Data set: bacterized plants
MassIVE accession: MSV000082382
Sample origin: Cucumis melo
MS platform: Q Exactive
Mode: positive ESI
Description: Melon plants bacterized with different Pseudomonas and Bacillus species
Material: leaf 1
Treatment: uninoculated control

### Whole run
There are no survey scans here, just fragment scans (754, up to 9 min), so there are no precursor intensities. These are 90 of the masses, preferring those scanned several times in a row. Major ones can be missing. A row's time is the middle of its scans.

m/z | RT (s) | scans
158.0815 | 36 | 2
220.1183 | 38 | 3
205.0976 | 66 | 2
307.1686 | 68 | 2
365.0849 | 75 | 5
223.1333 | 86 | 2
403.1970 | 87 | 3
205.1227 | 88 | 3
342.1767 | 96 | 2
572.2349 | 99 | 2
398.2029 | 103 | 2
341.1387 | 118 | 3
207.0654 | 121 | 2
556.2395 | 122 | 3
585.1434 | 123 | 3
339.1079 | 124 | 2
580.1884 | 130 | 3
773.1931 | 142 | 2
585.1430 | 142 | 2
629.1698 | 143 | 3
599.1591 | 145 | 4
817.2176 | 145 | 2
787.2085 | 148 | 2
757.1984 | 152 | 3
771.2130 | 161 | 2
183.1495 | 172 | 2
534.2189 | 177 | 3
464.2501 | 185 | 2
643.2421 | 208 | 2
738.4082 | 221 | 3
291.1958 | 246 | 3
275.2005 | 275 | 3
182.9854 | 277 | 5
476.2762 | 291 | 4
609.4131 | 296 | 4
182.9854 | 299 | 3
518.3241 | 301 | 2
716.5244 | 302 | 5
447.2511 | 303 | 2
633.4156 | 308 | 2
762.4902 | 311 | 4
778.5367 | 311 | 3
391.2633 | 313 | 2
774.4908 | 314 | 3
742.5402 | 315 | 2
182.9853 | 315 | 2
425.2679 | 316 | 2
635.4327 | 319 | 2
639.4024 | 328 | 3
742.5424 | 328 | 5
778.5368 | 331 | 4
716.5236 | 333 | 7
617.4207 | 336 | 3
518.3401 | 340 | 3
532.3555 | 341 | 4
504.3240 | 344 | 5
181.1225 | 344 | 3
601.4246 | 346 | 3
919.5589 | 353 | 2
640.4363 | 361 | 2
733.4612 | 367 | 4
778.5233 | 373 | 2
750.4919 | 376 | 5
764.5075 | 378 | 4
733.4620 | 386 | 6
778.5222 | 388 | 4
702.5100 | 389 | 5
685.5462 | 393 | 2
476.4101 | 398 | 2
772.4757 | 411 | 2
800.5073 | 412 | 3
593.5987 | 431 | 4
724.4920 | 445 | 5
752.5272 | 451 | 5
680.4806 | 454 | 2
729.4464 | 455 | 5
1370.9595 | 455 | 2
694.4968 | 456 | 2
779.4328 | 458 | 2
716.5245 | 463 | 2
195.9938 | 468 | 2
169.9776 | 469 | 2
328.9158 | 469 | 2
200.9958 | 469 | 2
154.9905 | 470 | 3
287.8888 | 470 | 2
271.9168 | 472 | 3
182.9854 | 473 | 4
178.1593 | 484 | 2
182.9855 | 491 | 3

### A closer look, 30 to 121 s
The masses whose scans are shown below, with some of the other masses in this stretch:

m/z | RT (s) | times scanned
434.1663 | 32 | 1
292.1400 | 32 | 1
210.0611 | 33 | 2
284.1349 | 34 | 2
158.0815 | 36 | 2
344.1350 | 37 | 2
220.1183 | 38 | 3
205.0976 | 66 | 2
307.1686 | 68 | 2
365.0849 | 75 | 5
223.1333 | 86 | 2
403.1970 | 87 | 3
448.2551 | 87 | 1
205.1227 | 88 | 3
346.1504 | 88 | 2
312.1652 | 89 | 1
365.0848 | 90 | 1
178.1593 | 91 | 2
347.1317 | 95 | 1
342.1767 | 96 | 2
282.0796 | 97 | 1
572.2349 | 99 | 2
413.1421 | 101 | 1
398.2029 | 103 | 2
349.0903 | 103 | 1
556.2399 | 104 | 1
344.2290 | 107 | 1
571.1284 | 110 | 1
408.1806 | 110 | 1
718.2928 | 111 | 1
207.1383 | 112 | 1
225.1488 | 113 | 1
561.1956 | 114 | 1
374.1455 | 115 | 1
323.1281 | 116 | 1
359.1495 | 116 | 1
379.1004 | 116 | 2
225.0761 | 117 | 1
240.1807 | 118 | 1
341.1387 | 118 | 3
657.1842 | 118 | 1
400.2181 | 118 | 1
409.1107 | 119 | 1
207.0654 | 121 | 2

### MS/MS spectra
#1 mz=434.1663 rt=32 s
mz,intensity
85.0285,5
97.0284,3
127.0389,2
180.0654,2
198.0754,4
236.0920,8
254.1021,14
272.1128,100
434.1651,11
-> Best ion formula, uncertain: C18H28NO11+. (p = 0.90).
Peak formulas, by exact mass: 85.0285: C4H5O2+ | 198.0754: C9H12NO4+ | 236.0920: C12H14NO4+ (loss of C6H14O7) | 254.1021: C12H16NO5+ (loss of C6H12O6) | 272.1128: C12H18NO6+ (loss of C6H10O5) | 434.1651: precursor

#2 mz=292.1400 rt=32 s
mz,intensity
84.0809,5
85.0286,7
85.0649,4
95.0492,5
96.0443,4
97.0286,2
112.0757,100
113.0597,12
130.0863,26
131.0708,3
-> Ion C12H22NO7+, likely [M+H]+ of C12H21NO7; structure open. (p = 0.73).
Peak formulas, by exact mass: 84.0809: C5H10N+ | 85.0286: C4H5O2+ | 85.0649: C5H9O+ | 95.0492: C6H7O+ (loss of C6H15NO6) | 112.0757: C6H10NO+ (loss of C6H12O6) | 113.0597: C6H9O2+ (loss of C6H13NO5) | 130.0863: C6H12NO2+ (loss of C6H10O5)

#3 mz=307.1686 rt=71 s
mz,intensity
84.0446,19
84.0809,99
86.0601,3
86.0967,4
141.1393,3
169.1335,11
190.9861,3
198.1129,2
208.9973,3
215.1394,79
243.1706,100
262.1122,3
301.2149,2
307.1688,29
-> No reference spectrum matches. Tentative formulas, best first: C13H27N2O4S+, score 0.72. The first would be C13H26N2O4S as [M+H]+. Under C13H27N2O4S+: assigned product ions: 243.1706 C12H23N2O3+, 215.1394 C10H19N2O3+, 169.1335 C9H17N2O+, 84.0809 C5H10N+, 84.0446 C4H6NO+.

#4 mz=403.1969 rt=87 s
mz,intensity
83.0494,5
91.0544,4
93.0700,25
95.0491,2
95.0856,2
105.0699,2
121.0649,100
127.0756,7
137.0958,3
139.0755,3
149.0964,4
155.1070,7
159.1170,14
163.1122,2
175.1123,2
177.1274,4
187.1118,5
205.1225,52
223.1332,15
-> Ion C19H31O9+, likely [M+H]+ of C19H30O9; structure open. (p = 0.84).
Peak formulas, by exact mass: 83.0494: C5H7O+ | 93.0700: C7H9+ | 121.0649: C8H9O+ | 127.0756: C7H11O2+ | 155.1070: C9H15O2+ | 159.1170: C12H15+ | 187.1118: C13H15O+ | 205.1225: C13H17O2+ (loss of C6H14O7) | 223.1332: C13H19O3+ (loss of C6H12O6)

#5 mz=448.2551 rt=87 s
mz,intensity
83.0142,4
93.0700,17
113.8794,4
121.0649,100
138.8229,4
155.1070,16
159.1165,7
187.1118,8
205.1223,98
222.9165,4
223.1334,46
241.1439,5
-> Best ion formula, uncertain: C21H38NO9+. (p = 0.60).
Peak formulas, by exact mass: 93.0700: C7H9+ | 121.0649: C8H9O+ | 155.1070: C9H15O2+ | 159.1165: C12H15+ | 187.1118: C13H15O+ | 205.1223: C13H17O2+ | 223.1334: C13H19O3+ | 241.1439: C13H21O4+

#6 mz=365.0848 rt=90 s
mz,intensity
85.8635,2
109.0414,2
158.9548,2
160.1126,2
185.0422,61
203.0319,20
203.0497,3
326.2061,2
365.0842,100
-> Likely Caffeic acid hexoside, O=C(C=Cc1ccc(O)c(O)c1)OC1OC(CO)C(O)C(O)C1O or a close isomer (C15H18O9, [M+Na]+). (p = 0.70).
Peak formulas, by exact mass: 185.0422: C6H10NaO5+ (loss of C9H8O4) | 203.0319: C9H8NaO4+ (loss of C6H10O5) | 365.0842: precursor
Possible structures for C15H18O9 [M+Na]+ (probability): Caffeic acid hexoside, O=C(C=Cc1ccc(O)c(O)c1)OC1OC(CO)C(O)C(O)C1O 32% | Glucocaffeic acid, O=C(O)C=Cc1ccc(OC2OC(CO)C(O)C(O)C2O)c(O)c1 6% | Caffeic acid 3-glucoside, O=C(O)C=Cc1ccc(O)c(OC2OC(CO)C(O)C(O)C2O)c1 5% | O=C(O)C(=Cc1ccc(O)cc1)OC1OC(CO)C(O)C(O)C1O 4% | other 53%

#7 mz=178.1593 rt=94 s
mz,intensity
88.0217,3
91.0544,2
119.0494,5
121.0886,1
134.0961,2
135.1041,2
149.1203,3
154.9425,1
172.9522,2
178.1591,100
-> Best ion formula, uncertain: C12H20N+.

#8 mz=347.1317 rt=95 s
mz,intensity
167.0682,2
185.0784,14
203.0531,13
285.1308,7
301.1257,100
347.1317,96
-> Ion C13H24NaO9+, likely [M+Na]+ of C13H24O9; structure open. (p = 0.99).
Peak formulas, by exact mass: 185.0784: C7H14NaO4+ (loss of C6H10O5) | 203.0531: C6H12NaO6+ (loss of C7H12O3) | 285.1308: C12H22NaO6+ (loss of CH2O3) | 301.1257: C12H22NaO7+ (loss of CH2O2) | 347.1317: precursor
Possible structures for C13H24O9 [M+Na]+ (probability): O=C(O)C(O)CCCCCOC1OC(CO)C(O)C(O)C1O (in silico) 11% | other 89%

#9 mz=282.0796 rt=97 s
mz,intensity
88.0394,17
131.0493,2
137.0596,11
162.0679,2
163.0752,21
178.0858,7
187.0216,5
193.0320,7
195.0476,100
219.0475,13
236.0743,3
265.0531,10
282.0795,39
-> Best ion formula, uncertain: C13H16NO4S+. (p = 0.74).
Peak formulas, by exact mass: 88.0394: C3H6NO2+ (loss of C10H10O2S) | 137.0596: C8H9O2+ (loss of C5H7NO2S) | 163.0752: C10H11O2+ (loss of C3H5NO2S) | 178.0858: C10H12NO2+ (loss of C3H4O2S) | 187.0216: C11H7OS+ | 193.0320: C10H9O2S+ (loss of C3H7NO2) | 195.0476: C10H11O2S+ (loss of C3H5NO2) | 219.0475: C12H11O2S+ (loss of CH5NO2) | 265.0531: C13H13O4S+ (loss of NH3) | 282.0795: precursor

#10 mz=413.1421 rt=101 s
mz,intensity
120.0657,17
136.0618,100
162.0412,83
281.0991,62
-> [M+H]+ of C15H20N6O8, probably N6-Threonylcarbamoyladenosine, CC(O)C(NC(=O)Nc1ncnc2c1ncn2C1OC(CO)C(O)C1O)C(=O)O. (p = 0.76). Likely class: Purine nucleosides.
Peak formulas, by exact mass: 120.0657: C4H10NO3+ (*NC(C(=O)O)C(C)O) | 136.0618: C5H6N5+ protonated adenine | 162.0412: C6H4N5O+ | 281.0991: C10H13N6O4+ (*n1cnc2c(NC(=O)NC(C(=O)O)C(C)O)ncnc21)
Possible structures for C15H20N6O8 [M+H]+ (probability): N6-Threonylcarbamoyladenosine, CC(O)C(NC(=O)Nc1ncnc2c1ncn2C1OC(CO)C(O)C1O)C(=O)O 76% | other 24%

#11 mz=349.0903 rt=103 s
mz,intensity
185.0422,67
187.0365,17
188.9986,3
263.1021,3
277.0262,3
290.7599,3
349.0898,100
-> Ion C15H18NaO8+, likely [M+Na]+ of C15H18O8; structure open. (p = 0.84).
Peak formulas, by exact mass: 185.0422: C6H10NaO5+ (loss of C9H8O3) | 187.0365: C9H8NaO3+ (loss of C6H10O5) | 349.0898: precursor
Possible structures for C15H18O8 [M+Na]+ (probability): Coumaroyl Hexoside, O=C(C=Cc1ccc(O)cc1)OC1OC(CO)C(O)C(O)C1O 22% | O=C(O)C=Cc1ccc(OC2OC(CO)C(O)C(O)C2O)cc1 13% | O=C(O)C=Cc1ccccc1OC1OC(CO)C(O)C(O)C1O 6% | O=C(C=C(O)c1ccccc1)OC1OC(CO)C(O)C(O)C1O 5% | O=C(C=Cc1ccccc1O)OC1OC(CO)C(O)C(O)C1O 4% | other 50%

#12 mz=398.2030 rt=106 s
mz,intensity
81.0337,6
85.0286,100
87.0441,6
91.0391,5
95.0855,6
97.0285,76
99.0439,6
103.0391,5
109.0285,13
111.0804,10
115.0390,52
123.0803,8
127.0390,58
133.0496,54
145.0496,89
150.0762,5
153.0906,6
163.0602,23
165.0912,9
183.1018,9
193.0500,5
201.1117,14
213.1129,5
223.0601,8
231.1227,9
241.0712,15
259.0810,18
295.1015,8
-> Tentatively C=C(C)CCOC1OC(COC2OCC(O)C(O)C2O)C(O)C(O)C1O or a related isomer (C16H28O10, [M+NH4]+). (p = 0.52). Likely class: Fatty Acyls.
Peak formulas, by exact mass: 81.0337: C5H5O+ | 85.0286: C4H5O2+ | 87.0441: C4H7O2+ | 91.0391: C3H7O3+ | 95.0855: C7H11+ | 97.0285: C5H5O2+ | 99.0439: C5H7O2+ | 103.0391: C4H7O3+ | 109.0285: C6H5O2+ | 111.0804: C7H11O+ | 115.0390: C5H7O3+ | 123.0803: C8H11O+ | 127.0390: C6H7O3+ | 133.0496: C5H9O4+ | 145.0496: C6H9O4+ | 150.0762: C5H12NO4+ | 153.0906: C9H13O2+ | 163.0602: C6H11O5+ | 165.0912: C10H13O2+ | 183.1018: C10H15O3+ | 193.0500: C10H9O4+ | 201.1117: C10H17O4+ (loss of C6H15NO6) | 213.1129: C11H17O4+ | 231.1227: C11H19O5+ (loss of C5H13NO5) | 295.1015: C11H19O9+ (loss of C5H13NO)
Possible structures for C16H28O10 [M+NH4]+ (probability): C=C(C)CCOC1OC(COC2OCC(O)C(O)C2O)C(O)C(O)C1O 8% | C=C(C)CCOC1OC(COC2OC(CO)C(O)C2O)C(O)C(O)C1O 5% | CCC=CCOC1OC(COC2OCC(O)C(O)C2O)C(O)C(O)C1O 5% | other 82%

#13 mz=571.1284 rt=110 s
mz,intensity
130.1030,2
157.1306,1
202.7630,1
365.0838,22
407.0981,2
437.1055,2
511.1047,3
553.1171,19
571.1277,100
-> Level 4: C30H16FN8O4+.

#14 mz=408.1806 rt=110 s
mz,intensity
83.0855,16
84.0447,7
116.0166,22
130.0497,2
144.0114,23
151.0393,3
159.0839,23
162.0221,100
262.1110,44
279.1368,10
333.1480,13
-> Ion C16H30N3O7S+, likely [M+H]+ of C16H29N3O7S; structure open. (p = 1.00). Likely class: Carboxylic acids and derivatives.
Peak formulas, by exact mass: 83.0855: C6H11+ | 84.0447: C4H6NO+ | 116.0166: C4H6NOS+ | 144.0114: C5H6NO2S+ | 159.0839: C8H15OS+ | 162.0221: C5H8NO3S+ | 262.1110: C11H20NO4S+ (loss of C5H10N2O3) | 279.1368: C11H23N2O4S+ (loss of C5H7NO3) | 333.1480: C14H25N2O5S+ (loss of C2H5NO2)

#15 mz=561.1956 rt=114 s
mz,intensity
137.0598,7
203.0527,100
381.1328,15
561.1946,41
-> Likely Tanegoside (Not validated), COc1cc(C2OCC(C(OC3OC(CO)C(O)C(O)C3O)c3ccc(O)c(OC)c3)C2CO)ccc1O or a close isomer (C26H34O12, [M+Na]+). (p = 0.86). Likely class: Lignan glycosides.
Peak formulas, by exact mass: 137.0598: C8H9O2+ | 203.0527: C6H12NaO6+ | 561.1946: precursor
Possible structures for C26H34O12 [M+Na]+ (probability): Tanegoside (Not validated), COc1cc(C2OCC(C(OC3OC(CO)C(O)C(O)C3O)c3ccc(O)c(OC)c3)C2CO)ccc1O 18% | other 82%

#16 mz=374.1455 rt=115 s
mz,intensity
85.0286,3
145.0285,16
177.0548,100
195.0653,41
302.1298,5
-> Tentatively COc1cc(C=CC(=O)O)ccc1OC1OC(CO)C(O)C(O)C1O or a related isomer (C16H20O9, [M+NH4]+). (p = 0.60). Likely class: Organooxygen compounds.
Peak formulas, by exact mass: 145.0285: C9H5O2+ | 177.0548: C10H9O3+ (loss of C6H15NO6) | 195.0653: C10H11O4+ (loss of C6H13NO5)

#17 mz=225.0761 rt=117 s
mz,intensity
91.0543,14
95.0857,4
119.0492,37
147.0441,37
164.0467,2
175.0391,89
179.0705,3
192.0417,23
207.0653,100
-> Sinapic acid, C11H12O5, [M+H]+, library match (level 2). SMILES COc1cc(C=CC(=O)O)cc(OC)c1O A positional isomer or stereoisomer could give the same spectrum. (Phenylpropanoids and polyketides / Cinnamic acids and derivatives).
Peak formulas, by exact mass: 91.0543: C7H7+ benzyl/tropylium | 119.0492: C8H7O+ (loss of C3H6O4) | 147.0441: C9H7O2+ coumaroyl acylium | 175.0391: C10H7O3+ | 179.0705: C10H11O3+ (loss of CH2O2) | 192.0417: C10H8O4+• | 207.0653: C11H11O4+ (loss of H2O)

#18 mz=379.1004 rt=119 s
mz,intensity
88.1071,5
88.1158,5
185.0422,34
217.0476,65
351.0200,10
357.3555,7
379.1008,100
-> Appears at about the same time as scan 16, and together they fit one molecule, C16H20O9, as [M+NH4]+ there and [M+Na]+ here. So this ion is probably C16H20NaO9+.
Peak formulas, by exact mass: 185.0422: C6H10NaO5+ (loss of C10H10O4) | 217.0476: C10H10NaO4+ (loss of C6H10O5) | 379.1008: precursor

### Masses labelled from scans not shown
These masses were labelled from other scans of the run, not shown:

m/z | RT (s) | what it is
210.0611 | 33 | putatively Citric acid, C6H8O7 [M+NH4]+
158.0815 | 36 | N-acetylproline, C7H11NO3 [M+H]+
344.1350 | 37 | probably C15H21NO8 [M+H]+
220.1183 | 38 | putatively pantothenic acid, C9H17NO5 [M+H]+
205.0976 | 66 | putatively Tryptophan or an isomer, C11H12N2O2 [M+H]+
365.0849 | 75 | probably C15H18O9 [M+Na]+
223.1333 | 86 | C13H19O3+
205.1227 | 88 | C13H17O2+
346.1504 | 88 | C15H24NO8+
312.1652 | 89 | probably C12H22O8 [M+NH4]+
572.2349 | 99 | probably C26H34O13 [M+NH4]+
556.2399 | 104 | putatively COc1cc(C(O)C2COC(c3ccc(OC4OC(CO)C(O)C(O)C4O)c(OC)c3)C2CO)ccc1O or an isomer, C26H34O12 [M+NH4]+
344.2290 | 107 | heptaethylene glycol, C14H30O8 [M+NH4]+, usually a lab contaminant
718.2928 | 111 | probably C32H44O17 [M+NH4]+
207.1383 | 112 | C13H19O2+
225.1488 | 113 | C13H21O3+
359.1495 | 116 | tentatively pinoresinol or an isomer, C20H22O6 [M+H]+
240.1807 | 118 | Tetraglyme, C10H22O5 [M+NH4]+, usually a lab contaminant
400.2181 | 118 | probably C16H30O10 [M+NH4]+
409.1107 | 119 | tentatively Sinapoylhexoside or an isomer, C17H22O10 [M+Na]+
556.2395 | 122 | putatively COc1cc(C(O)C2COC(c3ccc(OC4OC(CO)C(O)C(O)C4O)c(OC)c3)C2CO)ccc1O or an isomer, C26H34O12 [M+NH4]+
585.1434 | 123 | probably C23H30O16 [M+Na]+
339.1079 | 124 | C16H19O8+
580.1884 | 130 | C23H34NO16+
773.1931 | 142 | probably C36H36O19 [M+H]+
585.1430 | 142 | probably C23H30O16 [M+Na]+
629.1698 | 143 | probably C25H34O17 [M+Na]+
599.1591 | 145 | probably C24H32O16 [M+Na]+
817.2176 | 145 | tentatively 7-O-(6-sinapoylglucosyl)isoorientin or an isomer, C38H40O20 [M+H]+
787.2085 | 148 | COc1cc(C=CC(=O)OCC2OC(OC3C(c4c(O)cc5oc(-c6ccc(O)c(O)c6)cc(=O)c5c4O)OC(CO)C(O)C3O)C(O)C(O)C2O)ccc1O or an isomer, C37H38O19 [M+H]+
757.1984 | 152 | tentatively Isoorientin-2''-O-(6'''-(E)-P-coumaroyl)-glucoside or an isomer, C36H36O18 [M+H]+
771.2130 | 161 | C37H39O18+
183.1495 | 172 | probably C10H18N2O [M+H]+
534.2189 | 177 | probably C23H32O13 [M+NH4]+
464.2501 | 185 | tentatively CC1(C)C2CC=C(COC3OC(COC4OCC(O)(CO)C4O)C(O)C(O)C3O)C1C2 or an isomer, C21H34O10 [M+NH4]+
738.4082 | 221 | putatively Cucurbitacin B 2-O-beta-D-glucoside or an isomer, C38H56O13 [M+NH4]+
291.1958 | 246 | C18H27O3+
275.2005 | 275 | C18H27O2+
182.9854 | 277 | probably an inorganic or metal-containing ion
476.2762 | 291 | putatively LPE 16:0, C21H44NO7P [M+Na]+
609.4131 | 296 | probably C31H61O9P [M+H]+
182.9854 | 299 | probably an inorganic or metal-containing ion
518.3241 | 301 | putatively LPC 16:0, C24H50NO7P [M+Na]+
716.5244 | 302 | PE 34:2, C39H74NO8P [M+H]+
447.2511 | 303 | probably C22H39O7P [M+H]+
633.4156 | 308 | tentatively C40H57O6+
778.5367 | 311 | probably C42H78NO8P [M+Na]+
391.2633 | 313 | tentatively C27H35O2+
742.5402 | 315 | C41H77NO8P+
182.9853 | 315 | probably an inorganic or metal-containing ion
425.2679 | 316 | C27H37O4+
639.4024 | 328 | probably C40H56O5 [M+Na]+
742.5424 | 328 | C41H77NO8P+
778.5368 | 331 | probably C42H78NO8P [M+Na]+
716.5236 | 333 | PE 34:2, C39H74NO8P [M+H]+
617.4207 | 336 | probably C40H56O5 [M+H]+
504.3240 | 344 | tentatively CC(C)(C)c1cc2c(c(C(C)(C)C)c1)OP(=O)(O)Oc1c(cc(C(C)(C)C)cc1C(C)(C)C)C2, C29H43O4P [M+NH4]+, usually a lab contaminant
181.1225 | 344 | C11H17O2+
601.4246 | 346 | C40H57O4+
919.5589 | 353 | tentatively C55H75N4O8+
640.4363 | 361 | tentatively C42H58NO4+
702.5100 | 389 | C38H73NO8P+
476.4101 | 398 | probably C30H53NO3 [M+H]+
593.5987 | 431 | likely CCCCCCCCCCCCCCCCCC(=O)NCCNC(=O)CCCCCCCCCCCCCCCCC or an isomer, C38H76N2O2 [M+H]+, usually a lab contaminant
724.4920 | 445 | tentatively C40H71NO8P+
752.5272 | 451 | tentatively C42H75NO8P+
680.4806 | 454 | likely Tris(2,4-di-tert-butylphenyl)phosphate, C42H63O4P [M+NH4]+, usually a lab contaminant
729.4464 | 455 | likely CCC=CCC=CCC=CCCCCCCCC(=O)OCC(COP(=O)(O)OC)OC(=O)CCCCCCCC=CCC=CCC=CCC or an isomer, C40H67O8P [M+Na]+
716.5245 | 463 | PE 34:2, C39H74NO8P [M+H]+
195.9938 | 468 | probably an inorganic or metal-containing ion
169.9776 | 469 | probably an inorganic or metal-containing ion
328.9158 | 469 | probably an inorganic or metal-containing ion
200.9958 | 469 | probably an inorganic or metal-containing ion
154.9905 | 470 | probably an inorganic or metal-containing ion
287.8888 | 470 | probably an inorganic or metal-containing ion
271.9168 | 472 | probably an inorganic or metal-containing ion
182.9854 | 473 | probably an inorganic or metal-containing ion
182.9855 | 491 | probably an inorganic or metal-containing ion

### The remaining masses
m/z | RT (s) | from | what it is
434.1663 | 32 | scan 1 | tentatively C18H28NO11+
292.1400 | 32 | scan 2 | probably C12H21NO7 [M+H]+
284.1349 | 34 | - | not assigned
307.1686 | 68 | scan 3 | not assigned
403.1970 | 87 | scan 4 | probably C19H30O9 [M+H]+
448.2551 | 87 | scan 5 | tentatively C21H38NO9+
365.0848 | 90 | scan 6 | likely Caffeic acid hexoside or an isomer, C15H18O9 [M+Na]+
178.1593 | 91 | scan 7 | tentatively C12H20N+
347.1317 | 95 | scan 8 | probably C13H24O9 [M+Na]+
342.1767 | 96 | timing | probably [M+NH4]+ of the molecule that gives 347.1317 (C13H24O9)
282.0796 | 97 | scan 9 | tentatively C13H16NO4S+
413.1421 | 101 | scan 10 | likely N6-Threonylcarbamoyladenosine, C15H20N6O8 [M+H]+
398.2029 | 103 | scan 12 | tentatively C=C(C)CCOC1OC(COC2OCC(O)C(O)C2O)C(O)C(O)C1O or an isomer, C16H28O10 [M+NH4]+
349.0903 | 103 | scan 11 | probably C15H18O8 [M+Na]+
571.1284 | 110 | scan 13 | C30H16FN8O4+
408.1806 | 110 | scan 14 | probably C16H29N3O7S [M+H]+
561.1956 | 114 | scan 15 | likely Tanegoside (Not validated) or an isomer, C26H34O12 [M+Na]+
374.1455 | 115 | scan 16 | tentatively COc1cc(C=CC(=O)O)ccc1OC1OC(CO)C(O)C(O)C1O or an isomer, C16H20O9 [M+NH4]+
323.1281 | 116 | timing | probably [M+H-2H2O]+ of the molecule that gives 359.1495 (tentatively pinoresinol or an isomer)
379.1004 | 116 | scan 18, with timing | probably [M+Na]+ of the molecule that gives 374.1455 (tentatively COc1cc(C=CC(=O)O)ccc1OC1OC(CO)C(O)C(O)C1O or an isomer)
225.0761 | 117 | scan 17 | putatively Sinapic acid, C11H12O5 [M+H]+
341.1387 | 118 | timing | probably [M+H-H2O]+ of the molecule that gives 359.1495 (tentatively pinoresinol or an isomer)
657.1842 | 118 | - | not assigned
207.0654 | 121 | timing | probably [M+H-H2O]+ of the molecule that gives 225.0761 (putatively Sinapic acid)
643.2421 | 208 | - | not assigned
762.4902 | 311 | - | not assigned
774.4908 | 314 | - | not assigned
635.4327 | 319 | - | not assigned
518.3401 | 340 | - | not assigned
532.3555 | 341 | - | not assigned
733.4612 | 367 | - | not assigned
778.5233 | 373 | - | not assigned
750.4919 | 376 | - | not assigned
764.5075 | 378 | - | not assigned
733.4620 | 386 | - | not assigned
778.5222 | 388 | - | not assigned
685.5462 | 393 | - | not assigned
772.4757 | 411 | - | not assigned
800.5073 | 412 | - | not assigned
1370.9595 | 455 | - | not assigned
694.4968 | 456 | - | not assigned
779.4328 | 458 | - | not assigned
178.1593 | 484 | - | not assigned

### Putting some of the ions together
- At 95 s, 2 masses probably come from one molecule, C13H24O9: 347.1317 [M+Na]+ and 342.1767 [M+NH4]+.
- At 115 s, 2 masses probably come from one molecule, tentatively COc1cc(C=CC(=O)O)ccc1OC1OC(CO)C(O)C(O)C1O or an isomer (C16H20O9): 374.1455 [M+NH4]+ and 379.1004 [M+Na]+.
- At 116 s, 3 masses probably come from one molecule, tentatively pinoresinol or an isomer (C20H22O6): 359.1495 [M+H]+, 341.1387 [M+H-H2O]+ and 323.1281 [M+H-2H2O]+.
- At 117 s, 2 masses probably come from one molecule, putatively Sinapic acid (C11H12O5): 225.0761 [M+H]+ and 207.0654 [M+H-H2O]+.